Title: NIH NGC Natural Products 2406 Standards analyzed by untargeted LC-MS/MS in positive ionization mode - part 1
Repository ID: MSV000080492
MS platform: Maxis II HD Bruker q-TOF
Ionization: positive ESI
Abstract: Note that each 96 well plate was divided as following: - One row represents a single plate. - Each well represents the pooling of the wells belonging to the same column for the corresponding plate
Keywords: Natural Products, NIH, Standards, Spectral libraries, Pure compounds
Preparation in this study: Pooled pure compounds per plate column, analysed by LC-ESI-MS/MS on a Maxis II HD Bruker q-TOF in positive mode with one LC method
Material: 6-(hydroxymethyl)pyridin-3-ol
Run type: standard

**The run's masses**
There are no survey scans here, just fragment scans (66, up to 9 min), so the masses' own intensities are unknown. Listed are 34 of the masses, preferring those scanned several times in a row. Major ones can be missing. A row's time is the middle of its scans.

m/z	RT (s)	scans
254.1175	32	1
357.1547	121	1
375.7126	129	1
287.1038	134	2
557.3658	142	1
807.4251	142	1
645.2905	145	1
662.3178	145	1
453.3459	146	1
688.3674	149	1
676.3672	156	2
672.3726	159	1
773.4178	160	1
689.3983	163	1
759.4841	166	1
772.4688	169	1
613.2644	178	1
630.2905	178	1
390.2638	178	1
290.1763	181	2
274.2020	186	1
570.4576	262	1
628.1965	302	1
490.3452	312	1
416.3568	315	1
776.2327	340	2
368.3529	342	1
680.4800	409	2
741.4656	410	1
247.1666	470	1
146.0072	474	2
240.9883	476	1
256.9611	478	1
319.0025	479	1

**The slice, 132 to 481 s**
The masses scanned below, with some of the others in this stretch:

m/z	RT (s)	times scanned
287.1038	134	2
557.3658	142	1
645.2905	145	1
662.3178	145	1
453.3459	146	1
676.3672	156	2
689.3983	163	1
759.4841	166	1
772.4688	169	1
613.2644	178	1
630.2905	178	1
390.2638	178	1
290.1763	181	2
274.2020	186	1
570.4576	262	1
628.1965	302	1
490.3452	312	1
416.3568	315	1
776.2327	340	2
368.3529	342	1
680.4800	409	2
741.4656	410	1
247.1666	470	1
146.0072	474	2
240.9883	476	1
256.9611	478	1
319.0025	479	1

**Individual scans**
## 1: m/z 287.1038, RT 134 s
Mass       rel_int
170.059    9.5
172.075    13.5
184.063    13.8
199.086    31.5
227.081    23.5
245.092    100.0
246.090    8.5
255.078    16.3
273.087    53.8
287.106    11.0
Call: Best ion formula, uncertain: C15H15N2O4+. (p = 0.65).
Annotated peaks:
  170.059 = C11H8NO+
  172.075 = C11H10NO+
  199.086 = C12H11N2O+ (C3H4O3 lost)
  227.081 = C13H11N2O2+ (C2H4O2 lost)
  245.092 = C13H13N2O3+ (C2H2O lost)
  255.078 = C14H11N2O3+ (CH4O lost)
  273.087 = C14H13N2O4+ (CH2 lost)
  287.106 = C15H15N2O4+ precursor

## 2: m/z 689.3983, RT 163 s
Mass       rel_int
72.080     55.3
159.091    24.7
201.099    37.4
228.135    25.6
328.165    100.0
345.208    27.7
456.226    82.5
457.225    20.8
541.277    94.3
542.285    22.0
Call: Best ion formula, uncertain: C33H53N8O8+. Another ion of the same compound would help confirm this. (p = 0.73).
Annotated peaks:
  72.080 = C4H10N+
  159.091 = C10H11N2+
  201.099 = C7H13N4O3+
  228.135 = C10H18N3O3+
  456.226 = C23H30N5O5+

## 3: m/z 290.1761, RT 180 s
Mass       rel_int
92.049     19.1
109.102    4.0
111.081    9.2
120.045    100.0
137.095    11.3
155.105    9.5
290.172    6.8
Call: Best ion formula, uncertain: C17H24NO3+. (p = 0.76).
Annotated peaks:
  92.049 = C6H6N+
  109.102 = C8H13+
  111.081 = C7H11O+
  120.045 = C7H6NO+
  137.095 = C9H13O+
  155.105 = C9H15O2+
  290.172 = C17H24NO3+ precursor

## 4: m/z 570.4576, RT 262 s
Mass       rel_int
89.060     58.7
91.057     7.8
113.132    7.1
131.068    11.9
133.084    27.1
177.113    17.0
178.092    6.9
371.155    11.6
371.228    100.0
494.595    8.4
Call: Ion C29H64NO9+, likely [M+NH4]+ of C29H60O9; structure open. (p = 0.88).
Structure candidates for C29H60O9 [M+NH4]+, most likely first:
  CCCCCCCCCCCC(C)OCCOCCOCCOCCOCCOCCOCCOCCO (0.23)
  CCCCCCCCCCCCCOCCOCCOCCOCCOCCOCCOCCOCCO (0.06)
  CCCCCCC(CCCCCC)OCCOCCOCCOCCOCCOCCOCCOCCO (in silico) (0.03)
  something else (0.68)
Annotated peaks:
  89.060 = C4H9O2+
  113.132 = C8H17+
  133.084 = C6H13O3+
  177.113 = C8H17O4+
  371.228 = C16H35O9+

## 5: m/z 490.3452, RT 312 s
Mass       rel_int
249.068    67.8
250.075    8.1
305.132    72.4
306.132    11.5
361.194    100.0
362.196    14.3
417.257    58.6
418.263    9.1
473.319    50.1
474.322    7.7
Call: Best ion formula, uncertain: C29H49NO3P+. (p = 0.66).
Structure candidates for C29H45O3P [M+NH4]+, most likely first:
  CC(C)(C)c1ccc(OP(C)(=O)Oc2ccc(C(C)(C)C)cc2C(C)(C)C)c(C(C)(C)C)c1 (0.28)
  bis(2,4-ditert-butylphenyl) methyl phosphite, COP(Oc1ccc(C(C)(C)C)cc1C(C)(C)C)Oc1ccc(C(C)(C)C)cc1C(C)(C)C (0.14)
  Cc1cc(C(C)(C)C)c(OP(O)Oc2ccc(C(C)(C)C)cc2C(C)(C)C)c(C(C)(C)C)c1 (0.05)
  something else (0.53)
Annotated peaks:
  305.132 = C17H22O3P+
  361.194 = C21H30O3P+
  417.257 = C25H38O3P+ (C4H11N lost)
  473.319 = C29H46O3P+ (NH3 lost)

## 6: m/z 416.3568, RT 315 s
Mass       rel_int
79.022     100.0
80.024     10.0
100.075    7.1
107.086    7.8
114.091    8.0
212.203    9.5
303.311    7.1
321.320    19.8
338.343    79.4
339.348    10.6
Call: Best ion formula, uncertain: C27H46NO2+. A better scan would help confirm this. Some main peaks are unassigned, so the spectrum may be mixed.

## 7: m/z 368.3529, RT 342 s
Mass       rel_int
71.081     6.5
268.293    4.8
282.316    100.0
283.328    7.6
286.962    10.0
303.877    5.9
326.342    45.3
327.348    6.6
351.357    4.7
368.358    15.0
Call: Composition C23H46NO2+; not identified further. A better scan would help confirm this. (p = 0.92).
Annotated peaks:
  282.316 = C19H40N+ (C4H6O2 lost)
  326.342 = C21H44NO+ (C2H2O lost)

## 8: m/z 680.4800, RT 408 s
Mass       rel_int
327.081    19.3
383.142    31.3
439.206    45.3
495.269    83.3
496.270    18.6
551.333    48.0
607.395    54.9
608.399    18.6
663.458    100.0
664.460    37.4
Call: Likely Tris(2,4-di-tert-butylphenyl)phosphate, CC(C)(C)c1ccc(OP(=O)(Oc2ccc(C(C)(C)C)cc2C(C)(C)C)Oc2ccc(C(C)(C)C)cc2C(C)(C)C)c(C(C)(C)C)c1 (C42H63O4P, [M+NH4]+). (p = 0.85). Likely class: Organic phosphoric acids and derivatives.
Structure candidates for C42H63O4P [M+NH4]+, most likely first:
  Tris(2,4-di-tert-butylphenyl)phosphate, CC(C)(C)c1ccc(OP(=O)(Oc2ccc(C(C)(C)C)cc2C(C)(C)C)Oc2ccc(C(C)(C)C)cc2C(C)(C)C)c(C(C)(C)C)c1 (0.85)
  something else (0.15)
Annotated peaks:
  383.142 = C22H24O4P+
  439.206 = C26H32O4P+
  495.269 = C30H40O4P+
  551.333 = C34H48O4P+
  607.395 = C38H56O4P+ (C4H11N lost)
  663.458 = C42H64O4P+ (NH3 lost)

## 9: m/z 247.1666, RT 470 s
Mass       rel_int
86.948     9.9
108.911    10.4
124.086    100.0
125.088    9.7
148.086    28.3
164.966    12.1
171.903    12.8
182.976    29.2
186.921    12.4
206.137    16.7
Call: Best ion formula, uncertain: C12H19N6+. A better scan would help confirm this. (p = 0.68).
Annotated peaks:
  124.086 = C6H10N3+
  148.086 = C8H10N3+ (C4H9N3 lost)

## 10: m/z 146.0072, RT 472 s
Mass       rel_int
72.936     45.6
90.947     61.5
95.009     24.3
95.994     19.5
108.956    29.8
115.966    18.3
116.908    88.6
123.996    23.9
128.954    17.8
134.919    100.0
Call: Reads as inorganic or metal-containing ion. A better scan would help confirm this. (p = 0.71)

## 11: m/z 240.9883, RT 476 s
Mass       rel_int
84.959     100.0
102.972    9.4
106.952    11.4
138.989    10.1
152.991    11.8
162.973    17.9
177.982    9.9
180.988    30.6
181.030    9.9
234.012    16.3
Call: Reads as inorganic or metal-containing ion. (p = 0.80)

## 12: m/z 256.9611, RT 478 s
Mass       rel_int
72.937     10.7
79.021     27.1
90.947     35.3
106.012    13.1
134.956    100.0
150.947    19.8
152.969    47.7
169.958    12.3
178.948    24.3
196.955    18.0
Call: Reads as inorganic or metal-containing ion. (p = 0.80)

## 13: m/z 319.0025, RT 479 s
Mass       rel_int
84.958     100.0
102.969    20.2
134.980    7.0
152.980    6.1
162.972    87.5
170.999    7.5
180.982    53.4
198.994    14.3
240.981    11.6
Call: Reads as inorganic or metal-containing ion. (p = 0.80)

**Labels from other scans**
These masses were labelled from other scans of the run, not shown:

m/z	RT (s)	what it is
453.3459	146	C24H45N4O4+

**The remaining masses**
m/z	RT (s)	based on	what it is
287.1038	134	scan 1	tentatively C15H15N2O4+
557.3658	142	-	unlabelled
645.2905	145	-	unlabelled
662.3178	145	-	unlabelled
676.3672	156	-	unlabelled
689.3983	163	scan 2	tentatively C33H53N8O8+
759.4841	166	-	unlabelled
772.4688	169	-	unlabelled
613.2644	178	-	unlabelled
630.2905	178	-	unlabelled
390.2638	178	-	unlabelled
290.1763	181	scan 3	tentatively C17H24NO3+
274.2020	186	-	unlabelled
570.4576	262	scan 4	probably C29H60O9 [M+NH4]+
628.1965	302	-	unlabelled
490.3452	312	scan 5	tentatively C29H49NO3P+
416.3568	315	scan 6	tentatively C27H46NO2+ (the spectrum may be mixed)
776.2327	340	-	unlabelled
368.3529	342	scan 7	probably C23H46NO2+
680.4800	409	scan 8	likely Tris(2,4-di-tert-butylphenyl)phosphate, C42H63O4P [M+NH4]+, usually a lab contaminant
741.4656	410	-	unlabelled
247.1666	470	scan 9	tentatively C12H19N6+
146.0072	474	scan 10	probably an inorganic or metal-containing ion
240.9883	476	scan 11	probably an inorganic or metal-containing ion
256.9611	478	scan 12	probably an inorganic or metal-containing ion
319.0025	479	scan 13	probably an inorganic or metal-containing ion